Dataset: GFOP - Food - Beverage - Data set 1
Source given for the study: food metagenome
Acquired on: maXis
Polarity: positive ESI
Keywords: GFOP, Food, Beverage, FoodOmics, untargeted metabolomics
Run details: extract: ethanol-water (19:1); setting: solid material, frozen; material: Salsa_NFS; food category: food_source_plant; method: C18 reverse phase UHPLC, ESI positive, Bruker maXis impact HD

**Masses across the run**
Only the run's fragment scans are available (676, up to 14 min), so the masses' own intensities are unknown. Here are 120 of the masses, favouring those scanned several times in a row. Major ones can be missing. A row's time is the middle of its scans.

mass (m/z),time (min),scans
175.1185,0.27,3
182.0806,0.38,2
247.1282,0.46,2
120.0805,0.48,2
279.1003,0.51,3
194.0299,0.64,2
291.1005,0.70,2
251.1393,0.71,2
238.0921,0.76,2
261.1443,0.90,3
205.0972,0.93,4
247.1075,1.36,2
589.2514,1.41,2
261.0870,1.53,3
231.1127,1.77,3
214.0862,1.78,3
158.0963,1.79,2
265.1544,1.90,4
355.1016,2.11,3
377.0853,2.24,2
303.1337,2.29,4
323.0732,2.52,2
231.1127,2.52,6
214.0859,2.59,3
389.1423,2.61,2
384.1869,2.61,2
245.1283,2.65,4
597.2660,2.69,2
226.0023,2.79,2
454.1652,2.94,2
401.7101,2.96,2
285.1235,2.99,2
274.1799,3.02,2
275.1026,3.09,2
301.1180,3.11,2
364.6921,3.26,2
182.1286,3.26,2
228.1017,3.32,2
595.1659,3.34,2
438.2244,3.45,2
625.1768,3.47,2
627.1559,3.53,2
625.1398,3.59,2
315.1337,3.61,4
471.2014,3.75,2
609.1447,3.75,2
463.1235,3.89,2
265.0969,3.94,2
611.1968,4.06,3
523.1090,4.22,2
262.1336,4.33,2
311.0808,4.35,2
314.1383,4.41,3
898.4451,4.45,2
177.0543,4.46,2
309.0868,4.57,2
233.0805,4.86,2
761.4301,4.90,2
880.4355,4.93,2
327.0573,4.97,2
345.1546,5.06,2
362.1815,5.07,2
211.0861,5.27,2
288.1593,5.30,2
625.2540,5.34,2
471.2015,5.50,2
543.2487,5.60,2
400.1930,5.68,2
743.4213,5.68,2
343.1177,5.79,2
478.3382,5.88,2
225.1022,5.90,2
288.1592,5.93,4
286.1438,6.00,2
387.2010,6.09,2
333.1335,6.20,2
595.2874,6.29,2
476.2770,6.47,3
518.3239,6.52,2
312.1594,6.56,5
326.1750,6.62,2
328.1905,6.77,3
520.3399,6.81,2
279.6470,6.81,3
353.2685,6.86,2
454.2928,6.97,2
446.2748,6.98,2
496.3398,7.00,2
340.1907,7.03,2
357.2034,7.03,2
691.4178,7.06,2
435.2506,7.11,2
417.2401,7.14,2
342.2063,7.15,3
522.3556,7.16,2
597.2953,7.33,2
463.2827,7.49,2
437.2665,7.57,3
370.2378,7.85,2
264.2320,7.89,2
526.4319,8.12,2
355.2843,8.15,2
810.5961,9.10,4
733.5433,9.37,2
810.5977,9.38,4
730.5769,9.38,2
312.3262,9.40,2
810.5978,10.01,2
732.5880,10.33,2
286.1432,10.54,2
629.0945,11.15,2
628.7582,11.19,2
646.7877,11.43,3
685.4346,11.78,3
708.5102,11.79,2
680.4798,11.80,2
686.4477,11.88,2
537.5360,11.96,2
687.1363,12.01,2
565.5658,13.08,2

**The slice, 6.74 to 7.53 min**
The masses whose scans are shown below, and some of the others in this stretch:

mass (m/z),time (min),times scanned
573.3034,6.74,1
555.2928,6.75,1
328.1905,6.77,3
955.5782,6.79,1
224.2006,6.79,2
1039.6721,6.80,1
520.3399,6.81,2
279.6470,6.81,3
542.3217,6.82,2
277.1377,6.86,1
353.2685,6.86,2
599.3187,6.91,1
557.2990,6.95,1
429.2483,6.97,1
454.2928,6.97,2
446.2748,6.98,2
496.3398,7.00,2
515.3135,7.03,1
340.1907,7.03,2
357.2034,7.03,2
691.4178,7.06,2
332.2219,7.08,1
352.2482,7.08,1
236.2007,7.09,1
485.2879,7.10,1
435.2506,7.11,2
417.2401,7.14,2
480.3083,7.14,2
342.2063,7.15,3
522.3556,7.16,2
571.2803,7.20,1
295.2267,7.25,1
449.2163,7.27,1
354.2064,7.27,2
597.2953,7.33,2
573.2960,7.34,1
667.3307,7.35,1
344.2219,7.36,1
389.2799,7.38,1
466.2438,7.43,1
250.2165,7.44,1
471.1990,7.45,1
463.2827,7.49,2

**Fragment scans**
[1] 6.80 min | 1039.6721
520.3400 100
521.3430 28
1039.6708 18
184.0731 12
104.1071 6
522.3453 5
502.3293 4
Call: Ion formula probably C52H101N2O14P2+. Much of the strong signal is not assigned to this ion.

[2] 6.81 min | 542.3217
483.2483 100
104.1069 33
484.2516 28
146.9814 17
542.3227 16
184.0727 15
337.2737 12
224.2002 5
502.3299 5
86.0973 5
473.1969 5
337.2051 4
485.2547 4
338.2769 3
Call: Likely formula C26H50NO7P ([M+Na]+, ion C26H50NNaO7P+). Confidence 0.99.
Peak formulas, by exact mass: 502.3299: C26H49NO6P+ (HNaO lost); 483.2483: C23H41NaO7P+ (C3H9N lost); 337.2737: C21H37O3+; 224.2002: C14H26NO+; 146.9814: C2H5NaO4P+; 104.1069: C5H14NO+; 86.0973: C5H12N+

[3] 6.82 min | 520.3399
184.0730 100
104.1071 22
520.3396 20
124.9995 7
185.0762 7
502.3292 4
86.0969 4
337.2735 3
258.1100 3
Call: Comes out with scan 2, and the two masses fit one molecule, C26H50NO7P, as [M+Na]+ there and [M+H]+ here. LPC 18:2, C26H50NO7P, [M+H]+; lysophosphatidylcholine by its class-specific fragments. The chain is known only by its carbons and double bonds.
Peak formulas, by exact mass: 520.3396: precursor; 502.3292: C26H49NO6P+ (H2O lost); 184.0730: C5H15NO4P+; 124.9995: C2H6O4P+; 104.1071: C5H14NO+; 86.0969: C5H12N+

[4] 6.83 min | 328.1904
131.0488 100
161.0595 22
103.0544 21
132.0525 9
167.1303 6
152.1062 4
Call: The ion is C20H26NO3+. Confidence 1.00. Likely class: Benzodioxoles.
Peak formulas, by exact mass: 161.0595: C10H9O2+ (C10H17NO lost); 152.1062: C9H14NO+ (C11H12O2 lost); 131.0488: C9H7O+ (C11H19NO2 lost); 103.0544: C8H7+

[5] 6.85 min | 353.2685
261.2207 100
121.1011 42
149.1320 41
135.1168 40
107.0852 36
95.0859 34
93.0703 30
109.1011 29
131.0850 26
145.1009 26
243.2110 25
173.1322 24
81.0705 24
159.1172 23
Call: The ion is C21H37O4+. Confidence 1.00.
Peak formulas, by exact mass: 261.2207: C18H29O+ (C3H8O3 lost); 243.2110: C18H27+; 173.1322: C13H17+; 159.1172: C12H15+; 149.1320: C11H17+; 145.1009: C11H13+; 135.1168: C10H15+; 131.0850: C10H11+; 121.1011: C9H13+; 109.1011: C8H13+; 107.0852: C8H11+; 95.0859: C7H11+; 93.0703: C7H9+; 81.0705: C6H9+

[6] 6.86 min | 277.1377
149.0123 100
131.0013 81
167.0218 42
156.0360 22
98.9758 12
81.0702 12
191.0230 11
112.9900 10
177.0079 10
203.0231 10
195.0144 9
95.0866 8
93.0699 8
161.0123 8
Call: Probably not a sample metabolite as such: calcium adduct ion, CaC11H27NO2S+. Confidence 0.58.

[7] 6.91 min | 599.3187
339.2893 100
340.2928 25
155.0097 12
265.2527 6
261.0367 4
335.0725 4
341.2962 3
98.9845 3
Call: Likely formula C27H51O12P ([M+H]+, ion C27H52O12P+). Confidence 0.99.
Peak formulas, by exact mass: 339.2893: C21H39O3+; 265.2527: C18H33O+; 155.0097: C3H8O5P+

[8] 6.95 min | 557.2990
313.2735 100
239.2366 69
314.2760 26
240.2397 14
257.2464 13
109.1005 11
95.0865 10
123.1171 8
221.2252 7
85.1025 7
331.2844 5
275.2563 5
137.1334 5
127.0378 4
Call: Tentatively the lipid SQMG 16:0 (C25H48O11S, [M+H]+). Confidence 0.66.
Peak formulas, by exact mass: 331.2844: C19H39O4+; 313.2735: C19H37O3+; 257.2464: C16H33O2+; 239.2366: C16H31O+; 221.2252: C16H29+; 123.1171: C9H15+; 109.1005: C8H13+

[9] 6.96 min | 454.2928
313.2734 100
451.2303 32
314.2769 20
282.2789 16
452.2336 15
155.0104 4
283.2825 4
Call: Lipid: LPE 16:0 (C21H44NO7P, [M+H]+).
Peak formulas, by exact mass: 313.2734: C19H37O3+ (C2H8NO4P lost); 282.2789: C18H36NO+ (C3H9O6P lost)

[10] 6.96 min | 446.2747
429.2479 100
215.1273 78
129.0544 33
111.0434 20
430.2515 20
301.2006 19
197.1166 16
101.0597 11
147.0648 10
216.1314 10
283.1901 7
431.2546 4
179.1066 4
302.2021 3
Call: The ion is C22H40NO8+. Confidence 1.00.
Peak formulas, by exact mass: 429.2479: C22H37O8+ (NH3 lost); 301.2006: C16H29O5+ (C6H11NO3 lost); 283.1901: C16H27O4+ (C6H13NO4 lost); 215.1273: C11H19O4+; 197.1166: C11H17O3+; 147.0648: C6H11O4+; 129.0544: C6H9O3+; 111.0434: C6H7O2+; 101.0597: C5H9O2+

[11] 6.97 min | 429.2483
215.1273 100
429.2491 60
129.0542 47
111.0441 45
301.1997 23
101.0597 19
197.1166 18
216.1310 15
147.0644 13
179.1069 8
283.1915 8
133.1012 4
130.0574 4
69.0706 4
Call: The ion is C22H37O8+. Confidence 0.99.
Peak formulas, by exact mass: 429.2491: precursor; 301.1997: C16H29O5+ (C6H8O3 lost); 215.1273: C11H19O4+; 197.1166: C11H17O3+; 179.1069: C11H15O2+; 147.0644: C6H11O4+; 129.0542: C6H9O3+; 111.0441: C6H7O2+; 101.0597: C5H9O2+

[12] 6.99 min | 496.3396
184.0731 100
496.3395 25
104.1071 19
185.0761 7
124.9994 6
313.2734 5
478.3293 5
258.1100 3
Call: LPC 16:0, C24H50NO7P, [M+H]+; lysophosphatidylcholine by its class-specific fragments.
Peak formulas, by exact mass: 496.3395: precursor; 478.3293: C24H49NO6P+ (H2O lost); 313.2734: C19H37O3+ (C5H14NO4P lost); 184.0731: C5H15NO4P+; 124.9994: C2H6O4P+; 104.1071: C5H14NO+

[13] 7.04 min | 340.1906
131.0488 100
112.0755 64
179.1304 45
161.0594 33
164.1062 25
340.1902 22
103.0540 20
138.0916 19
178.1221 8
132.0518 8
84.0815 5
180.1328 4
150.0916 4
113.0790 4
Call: The ion is C21H26NO3+. Confidence 0.99. Likely class: Benzodioxoles.
Peak formulas, by exact mass: 340.1902: precursor; 179.1304: C11H17NO+•; 178.1221: C11H16NO+ (C10H10O2 lost); 164.1062: C10H14NO+ (C11H12O2 lost); 161.0594: C10H9O2+ (C11H17NO lost); 138.0916: C8H12NO+; 131.0488: C9H7O+; 112.0755: C6H10NO+; 103.0540: C8H7+; 84.0815: C5H10N+

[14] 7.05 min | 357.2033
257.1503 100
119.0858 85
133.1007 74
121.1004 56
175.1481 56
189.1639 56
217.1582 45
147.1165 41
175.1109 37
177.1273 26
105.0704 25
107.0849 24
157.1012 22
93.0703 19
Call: Likely formula C20H30O4 ([M+Na]+, ion C20H30NaO4+). Confidence 0.90.
Chance of each structure for C20H30O4 [M+Na]+: 18% Crispanone, CC=C(C)C(=O)OC1C=C(C)CCC2(O)C(C(C)C)CC(=O)C12C; 9% Lapidine, CC=C(C)C(=O)OC1CC(C)=CC(=O)C2(C)CCC(O)(C(C)C)C12; 73% none of these
Peak formulas, by exact mass: 257.1503: C15H22NaO2+ (C5H8O2 lost); 217.1582: C15H21O+ (C5H9NaO3 lost); 189.1639: C14H21+ (C6H9NaO4 lost); 177.1273: C12H17O+ (C8H13NaO3 lost); 175.1481: C13H19+ (C7H11NaO4 lost); 175.1109: C12H15O+ (C8H15NaO3 lost); 157.1012: C12H13+; 147.1165: C11H15+; 133.1007: C10H13+; 121.1004: C9H13+; 119.0858: C9H11+; 107.0849: C8H11+; 105.0704: C8H9+; 93.0703: C7H9+

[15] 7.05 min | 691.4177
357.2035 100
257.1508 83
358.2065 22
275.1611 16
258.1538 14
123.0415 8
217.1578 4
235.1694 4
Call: Elutes with scan 14, and together they fit one molecule, C20H30O4, as [M+Na]+ there and [2M+Na]+ here. The ion is then C40H60NaO8+.
Peak formulas, by exact mass: 357.2035: C20H30NaO4+; 275.1611: C15H24NaO3+; 257.1508: C15H22NaO2+; 123.0415: C5H8NaO2+

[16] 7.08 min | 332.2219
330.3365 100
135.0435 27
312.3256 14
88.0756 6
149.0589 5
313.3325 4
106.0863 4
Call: Ion formula probably C20H30NO3+. Much of the strong signal is not assigned to this ion.

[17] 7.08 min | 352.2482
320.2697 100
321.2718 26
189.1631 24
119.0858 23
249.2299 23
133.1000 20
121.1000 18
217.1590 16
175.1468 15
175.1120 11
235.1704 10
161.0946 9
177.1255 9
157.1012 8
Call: Appears at about the same time as scan 14, and the two masses fit one molecule, C20H30O4, as [M+Na]+ there and [M+NH4]+ here. The ion is then C20H34NO4+.

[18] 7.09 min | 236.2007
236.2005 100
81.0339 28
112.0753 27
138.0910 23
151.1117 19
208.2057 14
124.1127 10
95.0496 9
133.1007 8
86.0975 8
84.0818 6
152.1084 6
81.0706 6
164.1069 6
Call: Likely the lipid FA 10:2 amide of piperidine (C15H25NO, [M+H]+). Confidence 0.76.
Peak formulas, by exact mass: 236.2005: precursor; 208.2057: C14H26N+ (CO lost); 164.1069: C10H14NO+ (C5H12 lost); 151.1117: C10H15O+ (C5H11N lost); 138.0910: C8H12NO+ (C7H14 lost); 133.1007: C10H13+ (C5H13NO lost); 124.1127: C8H14N+ (C7H12O lost); 112.0753: C6H10NO+ (C9H16 lost); 95.0496: C6H7O+ (C9H19N lost); 81.0706: C6H9+ (C9H17NO lost); 81.0339: C5H5O+ (C10H21N lost)

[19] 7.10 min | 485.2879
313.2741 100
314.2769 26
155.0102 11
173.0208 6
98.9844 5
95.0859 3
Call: C22H45O9P, seen as [M+H]+: LPG 16:0. The spectrum gives chain length, not branching or attachment site.
Peak formulas, by exact mass: 313.2741: C19H37O3+ (C3H9O6P lost); 173.0208: C3H10O6P+; 155.0102: C3H8O5P+

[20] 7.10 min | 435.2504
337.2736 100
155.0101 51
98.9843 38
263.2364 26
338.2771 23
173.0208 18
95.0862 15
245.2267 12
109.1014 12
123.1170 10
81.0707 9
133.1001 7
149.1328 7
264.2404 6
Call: Tentatively the lipid LPA 18:2 (C21H39O7P, [M+H]+). Confidence 0.58.
Peak formulas, by exact mass: 337.2736: C21H37O3+ (H3PO4 lost); 263.2364: C18H31O+ (C3H9O6P lost); 245.2267: C18H29+; 173.0208: C3H10O6P+; 155.0101: C3H8O5P+; 149.1328: C11H17+; 133.1001: C10H13+; 123.1170: C9H15+; 109.1014: C8H13+; 98.9843: H4O4P+; 95.0862: C7H11+; 81.0707: C6H9+

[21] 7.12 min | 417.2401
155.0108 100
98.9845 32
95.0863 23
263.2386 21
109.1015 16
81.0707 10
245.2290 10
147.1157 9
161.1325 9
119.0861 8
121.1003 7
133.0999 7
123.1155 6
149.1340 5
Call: Comes out with scan 20, and together they fit one molecule, C21H39O7P, as [M+H]+ there and [M+H-H2O]+ here. So this ion is probably C21H38O6P+.
Peak formulas, by exact mass: 161.1325: C12H17+; 155.0108: C3H8O5P+; 147.1157: C11H15+; 121.1003: C9H13+; 119.0861: C9H11+; 109.1015: C8H13+; 98.9845: H4O4P+; 95.0863: C7H11+; 81.0707: C6H9+

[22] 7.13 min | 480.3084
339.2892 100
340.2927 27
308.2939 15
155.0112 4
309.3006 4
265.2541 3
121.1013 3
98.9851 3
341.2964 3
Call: lysophosphatidylethanolamine; LPE 18:1; C23H46NO7P; [M+H]+.
Peak formulas, by exact mass: 339.2892: C21H39O3+ (C2H8NO4P lost); 308.2939: C20H38NO+ (C3H9O6P lost)

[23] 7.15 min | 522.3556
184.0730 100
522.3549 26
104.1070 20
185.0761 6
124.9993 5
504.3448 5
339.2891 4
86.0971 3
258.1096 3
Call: Fragments are those of a lysophosphatidylcholine. Mass fits LPC 18:1, C26H52NO7P, as [M+H]+.
Peak formulas, by exact mass: 522.3549: precursor; 504.3448: C26H51NO6P+ (H2O lost); 184.0730: C5H15NO4P+; 124.9993: C2H6O4P+; 104.1070: C5H14NO+

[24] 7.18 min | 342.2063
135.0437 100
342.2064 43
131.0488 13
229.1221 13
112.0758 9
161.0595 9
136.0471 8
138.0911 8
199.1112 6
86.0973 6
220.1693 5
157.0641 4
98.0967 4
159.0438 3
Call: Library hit: Pipernonaline; C21H27NO3; [M+H]+; C1CCCN(C(=O)C=CCCCCC=Cc2ccc3c(c2)OCO3)C1.
Peak formulas, by exact mass: 342.2064: precursor; 229.1221: C15H17O2+ (*C=CCCCCC=Cc1ccc2c(c1)OCO2); 220.1693: C14H22NO+ (*C=CCCCCC=CC(=O)N1CCCCC1); 199.1112: C14H15O+ (C7H13NO2 lost); 161.0595: C10H9O2+ (*CC=Cc1ccc2c(c1)OCO2); 159.0438: C10H7O2+ (C11H21NO lost); 157.0641: C11H9O+ (C10H19NO2 lost); 138.0911: C8H12NO+ (*C=CC(=O)N1CCCCC1); 135.0437: C8H7O2+; 131.0488: C9H7O+; 112.0758: C6H10NO+ (*C(=O)N1CCCCC1); 98.0967: C6H12N+; 86.0973: C5H12N+ (*N1CCCCC1)

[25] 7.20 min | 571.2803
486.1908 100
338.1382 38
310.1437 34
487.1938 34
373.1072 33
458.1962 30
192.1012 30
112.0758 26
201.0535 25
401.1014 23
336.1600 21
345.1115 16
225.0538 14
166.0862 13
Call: Tentatively O=C(C1C=CC(c2ccc3c(c2)OCO3)C(C=Cc2ccc3c(c2)OCO3)C1C(=O)N1CCCCC1)N1CCCCC1 or a related isomer (C34H38N2O6, [M+H]+). Confidence 0.51.
Chance of each structure for C34H38N2O6 [M+H]+: 29% O=C(C1C=CC(c2ccc3c(c2)OCO3)C(C=Cc2ccc3c(c2)OCO3)C1C(=O)N1CCCCC1)N1CCCCC1; 13% O=C(C1C=CC(c2ccc3c(c2)OCO3)C(C(=O)N2CCCCC2)C1C=Cc1ccc2c(c1)OCO2)N1CCCCC1; 5% Pipercyclobutanamide A(rel), O=C(C=CC1C(C=Cc2ccc3c(c2)OCO3)C(C(=O)N2CCCCC2)C1c1ccc2c(c1)OCO2)N1CCCCC1; 5% O=C(C=CC1C(c2ccc3c(c2)OCO3)C=CC(C(=O)N2CCCCC2)C1c1ccc2c(c1)OCO2)N1CCCCC1; 3% O=C(C1C(C=Cc2ccc3c(c2)OCO3)C(C=Cc2ccc3c(c2)OCO3)C1C(=O)N1CCCCC1)N1CCCCC1; 45% none of these
Peak formulas, by exact mass: 486.1908: C29H28NO6+ (C5H11N lost); 458.1962: C28H28NO5+ (C6H11NO lost); 401.1014: C24H17O6+ (C10H22N2 lost); 373.1072: C23H17O5+ (C11H22N2O lost); 345.1115: C22H17O4+; 338.1382: C20H20NO4+; 336.1600: C21H22NO3+; 310.1437: C19H20NO3+; 225.0538: C14H9O3+; 201.0535: C12H9O3+; 192.1012: C11H14NO2+; 166.0862: C9H12NO2+; 112.0758: C6H10NO+

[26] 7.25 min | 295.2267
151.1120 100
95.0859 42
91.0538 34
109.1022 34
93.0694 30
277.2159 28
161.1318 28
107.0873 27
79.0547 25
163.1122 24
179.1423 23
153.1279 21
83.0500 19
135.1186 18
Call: Likely formula C18H30O3 ([M+H]+, ion C18H31O3+). Confidence 0.78.
Peak formulas, by exact mass: 277.2159: C18H29O2+ (H2O lost); 179.1423: C12H19O+ (C6H12O2 lost); 163.1122: C11H15O+ (C7H16O2 lost); 161.1318: C12H17+ (C6H14O3 lost); 153.1279: C10H17O+ (C8H14O2 lost); 151.1120: C10H15O+ (C8H16O2 lost); 95.0859: C7H11+; 93.0694: C7H9+; 91.0538: C7H7+; 83.0500: C5H7O+; 79.0547: C6H7+

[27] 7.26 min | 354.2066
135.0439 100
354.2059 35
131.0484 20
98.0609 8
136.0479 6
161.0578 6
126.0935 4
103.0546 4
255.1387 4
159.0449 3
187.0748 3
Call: The ion is C22H28NO3+. Confidence 1.00.
Peak formulas, by exact mass: 354.2059: precursor; 135.0439: C8H7O2+; 131.0484: C9H7O+

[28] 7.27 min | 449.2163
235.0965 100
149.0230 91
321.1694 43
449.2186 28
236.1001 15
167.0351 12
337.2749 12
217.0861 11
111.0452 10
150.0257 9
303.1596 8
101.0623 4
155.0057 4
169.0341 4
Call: Ion formula probably C24H33O8+. Confidence 0.83.
Peak formulas, by exact mass: 449.2186: precursor; 321.1694: C18H25O5+ (C6H8O3 lost); 303.1596: C18H23O4+ (C6H10O4 lost); 235.0965: C13H15O4+; 217.0861: C13H13O3+; 149.0230: C8H5O3+

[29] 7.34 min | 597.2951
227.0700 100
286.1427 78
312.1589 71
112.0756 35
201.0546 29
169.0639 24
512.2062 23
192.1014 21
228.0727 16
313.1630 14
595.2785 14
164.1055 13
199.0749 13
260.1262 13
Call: Likely formula C36H40N2O6 ([M+H]+, ion C36H41N2O6+). Confidence 0.98.
Chance of each structure for C36H40N2O6 [M+H]+: 7% O=C(C1C=CC(C=Cc2ccc3c(c2)OCO3)C(C=Cc2ccc3c(c2)OCO3)C1C(=O)N1CCCCC1)N1CCCCC1; 5% Pipercyclobutanamide B, O=C(C=CC1C(C=CC=Cc2ccc3c(c2)OCO3)C(C(=O)N2CCCCC2)C1c1ccc2c(c1)OCO2)N1CCCCC1; 4% O=C(C=CC1C(C=Cc2ccc3c(c2)OCO3)C(C=Cc2ccc3c(c2)OCO3)C1C(=O)N1CCCCC1)N1CCCCC1; 4% O=C(C=CC1C(C=Cc2ccc3c(c2)OCO3)C(C=CC(=O)N2CCCCC2)C1c1ccc2c(c1)OCO2)N1CCCCC1 (in silico); 80% none of these
Peak formulas, by exact mass: 512.2062: C31H30NO6+ (C5H11N lost); 312.1589: C19H22NO3+; 286.1427: C17H20NO3+; 227.0700: C14H11O3+; 201.0546: C12H9O3+; 199.0749: C13H11O2+; 192.1014: C11H14NO2+; 169.0639: C12H9O+; 112.0756: C6H10NO+

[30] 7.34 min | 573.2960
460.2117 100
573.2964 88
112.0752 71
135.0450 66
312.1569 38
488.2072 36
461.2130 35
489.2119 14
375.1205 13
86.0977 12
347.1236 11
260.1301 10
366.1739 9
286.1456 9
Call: Likely formula C34H40N2O6 ([M+H]+, ion C34H41N2O6+). Confidence 0.98. Likely class: Benzodioxoles.
Chance of each structure for C34H40N2O6 [M+H]+: 27% O=C(C1C=CC(c2ccc3c(c2)OCO3)C(C(=O)N2CCCCC2)C1CCc1ccc2c(c1)OCO2)N1CCCCC1; 6% O=C(C=CC1C(CCc2ccc3c(c2)OCO3)C(C(=O)N2CCCCC2)C1c1ccc2c(c1)OCO2)N1CCCCC1; 5% O=C(C1C=CC(c2ccc3c(c2)OCO3)C(CCc2ccc3c(c2)OCO3)C1C(=O)N1CCCCC1)N1CCCCC1 (in silico); 62% none of these
Peak formulas, by exact mass: 573.2964: precursor; 488.2072: C29H30NO6+ (C5H11N lost); 460.2117: C28H30NO5+ (C6H11NO lost); 347.1236: C17H19N2O6+; 312.1569: C16H24O6+•; 260.1301: C18H16N2+•; 112.0752: C6H10NO+

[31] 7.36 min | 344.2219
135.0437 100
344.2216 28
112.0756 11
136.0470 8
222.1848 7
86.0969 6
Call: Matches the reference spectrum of Piperolein B. Formula C21H29NO3, ion [M+H]+, structure C(=O)(CCCCCCC=Cc1ccc2c(c1)OCO2)N1CCCCC1.
Peak formulas, by exact mass: 344.2216: precursor; 222.1848: C14H24NO+ (*C=CCCCCCCC(=O)N1CCCCC1); 135.0437: C8H7O2+; 112.0756: C6H10NO+ (*C(=O)N1CCCCC1); 86.0969: C5H12N+ (*N1CCCCC1)

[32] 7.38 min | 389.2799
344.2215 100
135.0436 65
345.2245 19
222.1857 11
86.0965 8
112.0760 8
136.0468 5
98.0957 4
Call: Likely formula C23H33NO3 ([M+NH4]+, ion C23H37N2O3+). Confidence 0.91. Likely class: Benzodioxoles.
Chance of each structure for C23H33NO3 [M+NH4]+: 21% 11-(1,3-benzodioxol-5-yl)-1-piperidin-1-ylundec-10-en-1-one, O=C(CCCCCCCCC=Cc1ccc2c(c1)OCO2)N1CCCCC1 (in silico); 79% none of these
Peak formulas, by exact mass: 344.2215: C21H30NO3+ (C2H7N lost); 222.1857: C14H24NO+ (C9H13NO2 lost); 135.0436: C8H7O2+; 112.0760: C6H10NO+; 86.0965: C5H12N+

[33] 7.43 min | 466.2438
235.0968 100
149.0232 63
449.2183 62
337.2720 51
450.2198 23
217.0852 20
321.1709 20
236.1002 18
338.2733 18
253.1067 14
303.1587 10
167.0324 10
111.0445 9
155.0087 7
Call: Likely formula C24H32O8 ([M+NH4]+, ion C24H36NO8+). Confidence 0.94.
Peak formulas, by exact mass: 321.1709: C21H23NO2+•; 303.1587: C18H23O4+ (C6H13NO4 lost); 253.1067: C13H17O5+; 235.0968: C13H15O4+; 217.0852: C13H13O3+; 149.0232: C8H5O3+; 111.0445: C6H7O2+

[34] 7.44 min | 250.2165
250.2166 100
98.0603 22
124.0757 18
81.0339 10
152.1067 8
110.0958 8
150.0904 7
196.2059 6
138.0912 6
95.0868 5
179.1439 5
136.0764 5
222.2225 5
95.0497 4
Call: Tentatively the lipid FA 12:2 amide of pyrrolidine (C16H27NO, [M+H]+). Confidence 0.68.
Peak formulas, by exact mass: 250.2166: precursor; 196.2059: C13H26N+ (C3H2O lost); 152.1067: C9H14NO+ (C7H14 lost); 150.0904: C9H12NO+ (C7H16 lost); 138.0912: C8H12NO+ (C8H16 lost); 136.0764: C8H10NO+ (C8H18 lost); 124.0757: C7H10NO+ (C9H18 lost); 110.0958: C7H12N+ (C9H16O lost); 98.0603: C5H8NO+ (C11H20 lost); 95.0497: C6H7O+ (C10H21N lost); 81.0339: C5H5O+ (C11H23N lost)

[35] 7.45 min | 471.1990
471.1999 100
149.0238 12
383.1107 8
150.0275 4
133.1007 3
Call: Comes out with scan 33, and together they fit one molecule, C24H32O8, as [M+NH4]+ there and [M+Na]+ here. The ion is then C24H32NaO8+.
Peak formulas, by exact mass: 471.1999: precursor; 383.1107: C19H20NaO7+ (C5H12O lost); 149.0238: C8H5O3+; 133.1007: C10H13+

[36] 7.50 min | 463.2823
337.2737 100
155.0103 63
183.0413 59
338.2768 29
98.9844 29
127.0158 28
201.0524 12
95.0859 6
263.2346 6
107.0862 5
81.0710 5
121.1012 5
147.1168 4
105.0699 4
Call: Tentatively CCCCCC=CCC=CCCCCCCCC(=O)OCC(O)COP(=O)(O)OCC or a related isomer (C23H43O7P, [M+H]+). Confidence 0.52. Likely class: Glycerophospholipids.
Chance of each structure for C23H43O7P [M+H]+: 41% CCCCCC=CCC=CCCCCCCCC(=O)OCC(O)COP(=O)(O)OCC; 5% CCCCCC=CCC=CCCCCCCCC(=O)OC(CO)COP(=O)(O)OCC (in silico); 54% none of these
Peak formulas, by exact mass: 337.2737: C21H37O3+ (C2H7O4P lost); 201.0524: C5H14O6P+; 183.0413: C5H12O5P+; 155.0103: C3H8O5P+; 147.1168: C11H15+; 127.0158: C2H8O4P+; 121.1012: C9H13+; 107.0862: C8H11+; 105.0699: C8H9+; 98.9844: H4O4P+; 95.0859: C7H11+

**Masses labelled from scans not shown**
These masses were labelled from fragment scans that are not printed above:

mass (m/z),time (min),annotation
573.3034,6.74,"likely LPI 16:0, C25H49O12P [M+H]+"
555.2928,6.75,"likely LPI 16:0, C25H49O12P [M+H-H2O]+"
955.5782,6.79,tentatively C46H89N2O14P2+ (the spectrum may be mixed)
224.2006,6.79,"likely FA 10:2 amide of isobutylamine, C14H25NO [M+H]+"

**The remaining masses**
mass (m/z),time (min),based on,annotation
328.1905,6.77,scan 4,C20H26NO3+
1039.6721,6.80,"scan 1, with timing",probably [2M+H]+ of the molecule that gives 520.3399 (LPC 18:2)
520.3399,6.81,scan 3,"LPC 18:2, C26H50NO7P [M+H]+"
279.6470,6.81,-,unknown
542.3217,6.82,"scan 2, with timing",probably [M+Na]+ of the molecule that gives 520.3399 (LPC 18:2)
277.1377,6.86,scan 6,probably a calcium adduct ion
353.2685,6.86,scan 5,C21H37O4+
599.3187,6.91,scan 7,probably C27H51O12P [M+H]+
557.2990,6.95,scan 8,"tentatively SQMG 16:0, C25H48O11S [M+H]+"
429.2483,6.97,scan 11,C22H37O8+
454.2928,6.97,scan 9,"LPE 16:0, C21H44NO7P [M+H]+"
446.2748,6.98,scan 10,C22H40NO8+
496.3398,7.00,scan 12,"LPC 16:0, C24H50NO7P [M+H]+"
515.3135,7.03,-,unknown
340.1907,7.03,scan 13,C21H26NO3+
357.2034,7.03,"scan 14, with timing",probably [M+Na]+ of the molecule that gives 352.2482 (C20H30O4)
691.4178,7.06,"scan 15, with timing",probably [2M+Na]+ of the molecule that gives 352.2482 (C20H30O4)
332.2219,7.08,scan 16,tentatively C20H30NO3+ (the spectrum may be mixed)
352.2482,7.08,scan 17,probably C20H30O4 [M+NH4]+
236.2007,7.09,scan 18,"likely FA 10:2 amide of piperidine, C15H25NO [M+H]+"
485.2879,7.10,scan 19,"putatively LPG 16:0, C22H45O9P [M+H]+"
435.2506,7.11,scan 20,"tentatively LPA 18:2, C21H39O7P [M+H]+"
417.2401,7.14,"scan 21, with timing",probably [M+H-H2O]+ of the molecule that gives 435.2506 (tentatively LPA 18:2)
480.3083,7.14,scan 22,"LPE 18:1, C23H46NO7P [M+H]+"
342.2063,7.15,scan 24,"putatively Pipernonaline, C21H27NO3 [M+H]+"
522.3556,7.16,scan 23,"LPC 18:1, C26H52NO7P [M+H]+"
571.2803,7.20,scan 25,"tentatively O=C(C1C=CC(c2ccc3c(c2)OCO3)C(C=Cc2ccc3c(c2)OCO3)C1C(=O)N1CCCCC1)N1CCCCC1 or an isomer, C34H38N2O6 [M+H]+"
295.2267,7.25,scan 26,probably C18H30O3 [M+H]+
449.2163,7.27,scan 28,tentatively C24H33O8+
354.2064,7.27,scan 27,C22H28NO3+
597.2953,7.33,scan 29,probably C36H40N2O6 [M+H]+
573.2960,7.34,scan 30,probably C34H40N2O6 [M+H]+
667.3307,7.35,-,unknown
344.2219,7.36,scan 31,"putatively Piperolein B, C21H29NO3 [M+H]+"
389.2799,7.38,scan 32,probably C23H33NO3 [M+NH4]+
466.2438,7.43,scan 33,probably C24H32O8 [M+NH4]+
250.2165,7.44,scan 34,"tentatively FA 12:2 amide of pyrrolidine, C16H27NO [M+H]+"
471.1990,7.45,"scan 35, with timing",probably [M+Na]+ of the molecule that gives 466.2438 (C24H32O8)
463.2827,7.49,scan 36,"tentatively CCCCCC=CCC=CCCCCCCCC(=O)OCC(O)COP(=O)(O)OCC or an isomer, C23H43O7P [M+H]+"

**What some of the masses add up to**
- At 6.81 min, 3 masses probably come from one molecule, LPC 18:2 (C26H50NO7P): 520.3399 [M+H]+, 542.3217 [M+Na]+ and 1039.6721 [2M+H]+.
- At 7.08 min, 3 masses probably come from one molecule, C20H30O4: 352.2482 [M+NH4]+, 357.2034 [M+Na]+ and 691.4178 [2M+Na]+.
- At 7.11 min, 2 masses probably come from one molecule, tentatively LPA 18:2 (C21H39O7P): 435.2506 [M+H]+ and 417.2401 [M+H-H2O]+.
- At 7.43 min, 2 masses probably come from one molecule, C24H32O8: 466.2438 [M+NH4]+ and 471.1990 [M+Na]+.